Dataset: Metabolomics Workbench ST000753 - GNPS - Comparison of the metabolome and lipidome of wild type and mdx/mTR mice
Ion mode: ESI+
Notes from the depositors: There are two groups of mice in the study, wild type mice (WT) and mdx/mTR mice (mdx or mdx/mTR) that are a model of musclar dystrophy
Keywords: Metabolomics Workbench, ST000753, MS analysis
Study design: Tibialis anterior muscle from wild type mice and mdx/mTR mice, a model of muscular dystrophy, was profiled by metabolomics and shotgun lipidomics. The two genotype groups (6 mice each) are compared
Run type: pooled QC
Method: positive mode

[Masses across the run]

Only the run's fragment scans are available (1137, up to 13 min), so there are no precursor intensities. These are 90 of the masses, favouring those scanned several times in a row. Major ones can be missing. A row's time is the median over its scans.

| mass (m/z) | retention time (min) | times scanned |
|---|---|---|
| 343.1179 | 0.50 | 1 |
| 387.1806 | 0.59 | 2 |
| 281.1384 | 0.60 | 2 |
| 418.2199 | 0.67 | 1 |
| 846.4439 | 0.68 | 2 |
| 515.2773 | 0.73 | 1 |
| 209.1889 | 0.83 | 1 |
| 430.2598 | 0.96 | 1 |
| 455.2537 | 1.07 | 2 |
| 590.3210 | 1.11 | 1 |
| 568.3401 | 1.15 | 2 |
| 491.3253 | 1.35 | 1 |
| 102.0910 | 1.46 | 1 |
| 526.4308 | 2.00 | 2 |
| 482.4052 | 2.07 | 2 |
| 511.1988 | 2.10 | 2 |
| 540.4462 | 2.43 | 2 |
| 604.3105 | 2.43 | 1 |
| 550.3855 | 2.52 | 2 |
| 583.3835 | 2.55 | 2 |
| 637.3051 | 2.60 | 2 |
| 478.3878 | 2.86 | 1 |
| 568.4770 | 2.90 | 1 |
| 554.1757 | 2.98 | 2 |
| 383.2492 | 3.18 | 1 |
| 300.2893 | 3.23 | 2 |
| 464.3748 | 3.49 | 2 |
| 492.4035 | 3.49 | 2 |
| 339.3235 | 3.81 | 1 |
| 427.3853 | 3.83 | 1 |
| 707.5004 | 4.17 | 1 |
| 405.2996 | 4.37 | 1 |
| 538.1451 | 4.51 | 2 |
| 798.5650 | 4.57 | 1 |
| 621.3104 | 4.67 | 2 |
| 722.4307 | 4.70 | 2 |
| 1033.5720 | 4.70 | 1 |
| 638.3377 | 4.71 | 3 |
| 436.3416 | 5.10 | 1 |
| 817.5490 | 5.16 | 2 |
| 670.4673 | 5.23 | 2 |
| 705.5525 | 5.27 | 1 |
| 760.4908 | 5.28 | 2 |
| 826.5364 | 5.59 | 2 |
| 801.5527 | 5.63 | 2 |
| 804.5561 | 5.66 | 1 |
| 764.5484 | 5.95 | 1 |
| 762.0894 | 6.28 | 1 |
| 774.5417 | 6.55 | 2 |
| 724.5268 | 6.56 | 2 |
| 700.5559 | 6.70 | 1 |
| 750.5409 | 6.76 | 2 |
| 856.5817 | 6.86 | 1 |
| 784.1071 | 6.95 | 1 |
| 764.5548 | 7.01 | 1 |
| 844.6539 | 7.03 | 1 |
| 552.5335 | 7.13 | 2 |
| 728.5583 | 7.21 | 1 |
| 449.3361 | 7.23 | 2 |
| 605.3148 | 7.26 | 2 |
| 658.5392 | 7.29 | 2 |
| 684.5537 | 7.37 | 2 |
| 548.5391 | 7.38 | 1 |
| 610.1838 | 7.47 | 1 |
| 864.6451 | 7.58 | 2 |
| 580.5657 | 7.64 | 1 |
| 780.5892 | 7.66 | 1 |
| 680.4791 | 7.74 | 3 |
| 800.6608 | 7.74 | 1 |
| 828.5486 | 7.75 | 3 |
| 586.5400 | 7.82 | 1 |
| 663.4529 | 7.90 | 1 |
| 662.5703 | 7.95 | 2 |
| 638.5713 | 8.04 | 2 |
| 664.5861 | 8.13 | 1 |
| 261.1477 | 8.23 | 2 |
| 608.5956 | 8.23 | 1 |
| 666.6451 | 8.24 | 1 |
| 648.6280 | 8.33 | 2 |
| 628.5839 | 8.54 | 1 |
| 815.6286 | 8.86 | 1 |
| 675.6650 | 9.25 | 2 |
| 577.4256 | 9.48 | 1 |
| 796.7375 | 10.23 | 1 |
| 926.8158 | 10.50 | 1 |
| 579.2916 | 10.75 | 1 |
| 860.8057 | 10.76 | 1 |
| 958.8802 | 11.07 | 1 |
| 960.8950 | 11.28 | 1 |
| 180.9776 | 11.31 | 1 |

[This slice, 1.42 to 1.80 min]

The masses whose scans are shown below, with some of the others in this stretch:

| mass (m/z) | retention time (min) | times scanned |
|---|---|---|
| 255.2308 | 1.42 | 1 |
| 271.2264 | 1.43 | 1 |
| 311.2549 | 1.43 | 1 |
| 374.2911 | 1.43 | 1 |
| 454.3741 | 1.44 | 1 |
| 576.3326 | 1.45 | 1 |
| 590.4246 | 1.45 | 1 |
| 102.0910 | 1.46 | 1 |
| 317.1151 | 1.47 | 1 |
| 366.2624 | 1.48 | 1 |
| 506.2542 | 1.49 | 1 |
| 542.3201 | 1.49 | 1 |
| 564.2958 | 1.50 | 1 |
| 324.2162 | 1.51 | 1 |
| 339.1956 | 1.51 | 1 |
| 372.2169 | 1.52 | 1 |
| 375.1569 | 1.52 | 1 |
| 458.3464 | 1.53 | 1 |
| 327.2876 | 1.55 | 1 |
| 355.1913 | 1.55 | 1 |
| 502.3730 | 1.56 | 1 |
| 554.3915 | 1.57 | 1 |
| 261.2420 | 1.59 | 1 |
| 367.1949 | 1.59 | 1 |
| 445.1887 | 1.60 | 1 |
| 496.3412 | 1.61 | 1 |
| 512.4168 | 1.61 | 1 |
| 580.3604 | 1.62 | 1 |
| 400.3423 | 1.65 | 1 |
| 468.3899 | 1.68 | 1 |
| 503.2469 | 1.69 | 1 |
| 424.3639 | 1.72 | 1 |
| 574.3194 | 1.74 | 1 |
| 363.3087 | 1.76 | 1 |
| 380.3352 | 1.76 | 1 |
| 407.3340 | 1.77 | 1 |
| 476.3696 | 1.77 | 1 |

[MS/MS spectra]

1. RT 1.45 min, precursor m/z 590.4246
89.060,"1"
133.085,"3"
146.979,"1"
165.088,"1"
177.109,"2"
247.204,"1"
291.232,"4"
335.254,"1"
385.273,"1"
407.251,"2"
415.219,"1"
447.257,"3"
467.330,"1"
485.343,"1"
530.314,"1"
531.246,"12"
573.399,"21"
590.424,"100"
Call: Tentatively CCCCCCCCCc1ccc(OCCOCCOCCOCCOCCOCCOCCOCCO)cc1 or a related isomer (C31H56O9, [M+NH4]+). Estimated probability 0.52.
Annotated peaks:
- 291.232 C19H31O2+
- 447.257 C22H39O9+
- 573.399 C31H57O9+
- 590.424 C31H60NO9+ precursor
Ranked candidates for C31H56O9 [M+NH4]+:
- 34% CCCCCCCCCc1ccc(OCCOCCOCCOCCOCCOCCOCCOCCO)cc1
- 11% CCCCCCC(C)(C)c1ccc(OCCOCCOCCOCCOCCOCCOCCOCCO)cc1
- 4% CCCCC(CCCC)c1ccc(OCCOCCOCCOCCOCCOCCOCCOCCO)cc1
- 4% CCC(C)CCC(CC)c1ccc(OCCOCCOCCOCCOCCOCCOCCOCCO)cc1
- 47% other

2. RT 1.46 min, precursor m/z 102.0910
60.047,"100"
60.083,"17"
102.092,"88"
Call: Best ion formula, uncertain: C5H12NO+.

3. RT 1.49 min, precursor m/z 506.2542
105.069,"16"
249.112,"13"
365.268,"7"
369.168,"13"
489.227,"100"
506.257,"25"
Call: Best ion formula, uncertain: C30H36NO6+. Estimated probability 0.57.
Annotated peaks:
- 105.069 C8H9+
- 249.112 C14H17O4+
- 369.168 C22H25O5+
- 489.227 C30H33O6+
- 506.257 C30H36NO6+ precursor

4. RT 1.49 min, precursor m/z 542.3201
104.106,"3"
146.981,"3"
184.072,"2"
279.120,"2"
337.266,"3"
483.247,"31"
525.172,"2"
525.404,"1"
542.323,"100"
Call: Ion C26H50NNaO7P+, likely [M+Na]+ of C26H50NO7P; structure open. Estimated probability 0.86. Class: Glycerophospholipids. A better scan would help confirm this.
Annotated peaks:
- 104.106 C5H14NO+
- 146.981 C2H5NaO4P+
- 483.247 C23H41NaO7P+
- 542.323 C26H50NNaO7P+ precursor

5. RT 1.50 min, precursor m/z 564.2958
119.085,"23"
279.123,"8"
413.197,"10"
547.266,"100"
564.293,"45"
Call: Best ion formula, uncertain: C33H42NO7+. Estimated probability 0.57.
Annotated peaks:
- 119.085 C9H11+
- 279.123 C15H19O5+
- 413.197 C24H29O6+
- 547.266 C33H39O7+
- 564.293 C33H42NO7+ precursor

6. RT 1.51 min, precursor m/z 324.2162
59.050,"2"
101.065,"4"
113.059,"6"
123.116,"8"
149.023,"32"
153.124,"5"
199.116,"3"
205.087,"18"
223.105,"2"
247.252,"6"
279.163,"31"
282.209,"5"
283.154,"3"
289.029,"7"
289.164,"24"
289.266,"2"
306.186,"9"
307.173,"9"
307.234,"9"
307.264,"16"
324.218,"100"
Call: Best ion formula, uncertain: C18H30NO4+. A better scan would help confirm this.

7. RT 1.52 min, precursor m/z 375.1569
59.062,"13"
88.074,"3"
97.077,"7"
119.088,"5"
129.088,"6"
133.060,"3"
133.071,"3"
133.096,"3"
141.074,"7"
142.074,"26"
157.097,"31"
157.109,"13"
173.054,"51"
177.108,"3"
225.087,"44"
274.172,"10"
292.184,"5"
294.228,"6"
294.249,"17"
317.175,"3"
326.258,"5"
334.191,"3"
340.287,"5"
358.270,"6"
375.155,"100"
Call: Small ions: 133.096 C5H13N2O2+, 97.077 C5H9N2+.

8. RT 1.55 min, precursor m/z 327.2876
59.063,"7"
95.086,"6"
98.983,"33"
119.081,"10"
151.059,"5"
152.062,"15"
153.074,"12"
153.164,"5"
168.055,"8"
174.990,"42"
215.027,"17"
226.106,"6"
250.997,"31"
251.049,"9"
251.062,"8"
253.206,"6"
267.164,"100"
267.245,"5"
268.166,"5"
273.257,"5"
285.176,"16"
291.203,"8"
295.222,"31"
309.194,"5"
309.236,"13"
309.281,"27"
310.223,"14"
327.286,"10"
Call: Small ions: 119.081 C4H11N2O2+, 95.086 C7H11+.

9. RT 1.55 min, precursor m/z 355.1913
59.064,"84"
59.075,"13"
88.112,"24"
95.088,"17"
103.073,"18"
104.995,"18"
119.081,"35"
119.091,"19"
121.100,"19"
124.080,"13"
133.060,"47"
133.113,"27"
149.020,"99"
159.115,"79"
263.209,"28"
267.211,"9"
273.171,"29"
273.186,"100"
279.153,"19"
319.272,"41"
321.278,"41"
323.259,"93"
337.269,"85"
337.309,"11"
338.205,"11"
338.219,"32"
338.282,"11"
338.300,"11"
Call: Best ion formula, uncertain: C22H27O4+. This ion alone may not settle the call.

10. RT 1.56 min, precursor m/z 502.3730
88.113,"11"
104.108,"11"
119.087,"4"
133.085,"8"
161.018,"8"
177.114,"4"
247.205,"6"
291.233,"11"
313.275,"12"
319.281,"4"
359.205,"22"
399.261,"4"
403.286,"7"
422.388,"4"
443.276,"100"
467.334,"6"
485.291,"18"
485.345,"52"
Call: Best ion formula, uncertain: C27H52NO7+.

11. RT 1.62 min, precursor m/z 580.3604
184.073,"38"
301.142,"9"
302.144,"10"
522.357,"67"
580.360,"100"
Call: Tentative formulas, best first: C28H55NO9P+ 0.44.

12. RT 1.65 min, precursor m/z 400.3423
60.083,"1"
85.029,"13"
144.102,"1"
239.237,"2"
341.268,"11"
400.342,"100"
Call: [M]+ of CAR 16:0, C23H46NO4; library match, given at the level the spectrum supports. Branching and the place of the chain on the backbone are not determined.
Annotated peaks:
- 144.102 C7H14NO2+
- 239.237 C16H31O+
- 341.268 C20H37O4+
- 400.342 C23H46NO4+ precursor

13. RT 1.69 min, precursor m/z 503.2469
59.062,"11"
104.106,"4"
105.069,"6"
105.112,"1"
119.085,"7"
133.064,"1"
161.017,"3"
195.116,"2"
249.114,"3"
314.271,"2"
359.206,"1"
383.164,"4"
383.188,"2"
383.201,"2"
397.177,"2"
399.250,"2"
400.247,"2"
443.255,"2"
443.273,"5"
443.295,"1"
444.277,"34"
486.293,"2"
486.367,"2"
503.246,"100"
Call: Small ions: 119.085 C9H11+, 105.069 C8H9+, 104.106 C5H14NO+.

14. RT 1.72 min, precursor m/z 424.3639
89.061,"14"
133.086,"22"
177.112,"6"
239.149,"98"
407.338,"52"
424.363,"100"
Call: Likely Laureth-5, CCCCCCCCCCCCOCCOCCOCCOCCOCCO or a close isomer (C22H46O6, [M+NH4]+). Estimated probability 0.78. Class: Organooxygen compounds.
Annotated peaks:
- 239.149 C10H23O6+
- 407.338 C22H47O6+
- 424.363 C22H50NO6+ precursor

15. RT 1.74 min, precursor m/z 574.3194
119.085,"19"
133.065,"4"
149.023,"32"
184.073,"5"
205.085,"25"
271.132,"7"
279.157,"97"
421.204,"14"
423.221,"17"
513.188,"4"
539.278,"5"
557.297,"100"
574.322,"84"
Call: Small ions: 119.085 C9H11+.

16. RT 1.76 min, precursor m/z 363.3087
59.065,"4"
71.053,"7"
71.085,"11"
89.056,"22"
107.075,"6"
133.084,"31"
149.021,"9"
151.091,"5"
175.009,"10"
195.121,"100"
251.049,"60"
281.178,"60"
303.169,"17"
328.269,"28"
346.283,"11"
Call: The ion is C20H43O5+. A better scan would help confirm this.

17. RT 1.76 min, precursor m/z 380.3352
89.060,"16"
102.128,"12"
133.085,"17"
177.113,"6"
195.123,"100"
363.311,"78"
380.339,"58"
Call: Likely 3,6,9,12-Tetraoxatetracosan-1-ol, CCCCCCCCCCCCOCCOCCOCCOCCO or a close isomer (C20H42O5, [M+NH4]+). Estimated probability 0.79. Class: Organooxygen compounds.
Annotated peaks:
- 195.123 C8H19O5+
- 363.311 C20H43O5+
- 380.339 C20H46NO5+ precursor

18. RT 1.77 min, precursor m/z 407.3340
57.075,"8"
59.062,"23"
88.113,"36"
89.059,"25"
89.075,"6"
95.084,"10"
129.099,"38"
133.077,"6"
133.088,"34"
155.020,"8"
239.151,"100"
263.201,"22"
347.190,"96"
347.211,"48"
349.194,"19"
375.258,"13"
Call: Small ions: 89.059 C4H9O2+, 88.113 C5H14N+. Commonly read as 89.059 (polyethylene glycol unit), though other structures fit.

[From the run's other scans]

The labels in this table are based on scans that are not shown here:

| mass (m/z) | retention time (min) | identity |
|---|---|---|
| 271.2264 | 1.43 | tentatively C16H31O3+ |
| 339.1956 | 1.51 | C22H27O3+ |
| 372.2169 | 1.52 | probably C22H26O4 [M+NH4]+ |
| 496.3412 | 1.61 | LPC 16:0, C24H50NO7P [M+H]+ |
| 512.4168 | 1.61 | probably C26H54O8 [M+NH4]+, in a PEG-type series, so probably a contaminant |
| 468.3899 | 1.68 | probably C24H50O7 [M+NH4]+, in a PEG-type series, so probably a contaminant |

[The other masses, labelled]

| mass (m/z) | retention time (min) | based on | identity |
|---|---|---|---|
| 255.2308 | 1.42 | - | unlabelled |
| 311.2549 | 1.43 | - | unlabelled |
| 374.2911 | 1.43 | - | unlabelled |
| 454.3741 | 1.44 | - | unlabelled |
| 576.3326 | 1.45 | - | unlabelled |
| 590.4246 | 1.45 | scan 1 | tentatively CCCCCCCCCc1ccc(OCCOCCOCCOCCOCCOCCOCCOCCO)cc1 or an isomer, C31H56O9 [M+NH4]+, usually a lab contaminant |
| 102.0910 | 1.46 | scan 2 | tentatively C5H12NO+ |
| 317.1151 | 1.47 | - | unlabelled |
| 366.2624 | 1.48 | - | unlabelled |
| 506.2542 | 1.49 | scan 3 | tentatively C30H36NO6+ |
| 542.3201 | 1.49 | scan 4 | probably C26H50NO7P [M+Na]+ |
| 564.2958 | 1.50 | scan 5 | tentatively C33H42NO7+ |
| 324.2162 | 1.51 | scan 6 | tentatively C18H30NO4+ |
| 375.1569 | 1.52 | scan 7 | unlabelled |
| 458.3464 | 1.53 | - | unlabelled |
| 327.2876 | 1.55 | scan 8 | unlabelled |
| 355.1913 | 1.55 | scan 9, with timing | probably [M+H]+ of the molecule that gives 372.2169 (C22H26O4) |
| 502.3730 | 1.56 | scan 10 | tentatively C27H52NO7+ |
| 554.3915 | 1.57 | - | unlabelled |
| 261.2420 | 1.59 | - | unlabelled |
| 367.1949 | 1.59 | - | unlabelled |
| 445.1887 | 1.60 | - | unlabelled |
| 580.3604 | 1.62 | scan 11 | unlabelled |
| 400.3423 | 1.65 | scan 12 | putatively CAR 16:0, C23H46NO4 [M]+ |
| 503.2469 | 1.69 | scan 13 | unlabelled |
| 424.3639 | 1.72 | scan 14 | likely Laureth-5 or an isomer, C22H46O6 [M+NH4]+, usually a lab contaminant |
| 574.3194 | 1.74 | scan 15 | unlabelled |
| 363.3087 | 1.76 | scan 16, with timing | probably [M+H]+ of the molecule that gives 380.3352 (likely 3,6,9,12-Tetraoxatetracosan-1-ol or an isomer), usually a lab contaminant |
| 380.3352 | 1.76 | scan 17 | likely 3,6,9,12-Tetraoxatetracosan-1-ol or an isomer, C20H42O5 [M+NH4]+, usually a lab contaminant |
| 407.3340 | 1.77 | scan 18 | unlabelled |
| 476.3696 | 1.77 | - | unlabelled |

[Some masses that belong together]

- At 1.52 min, 2 masses probably come from one molecule, C22H26O4: 372.2169 [M+NH4]+ and 355.1913 [M+H]+.
- At 1.76 min, 2 masses probably come from one molecule, likely 3,6,9,12-Tetraoxatetracosan-1-ol or an isomer (C20H42O5), usually a lab contaminant: 380.3352 [M+NH4]+ and 363.3087 [M+H]+.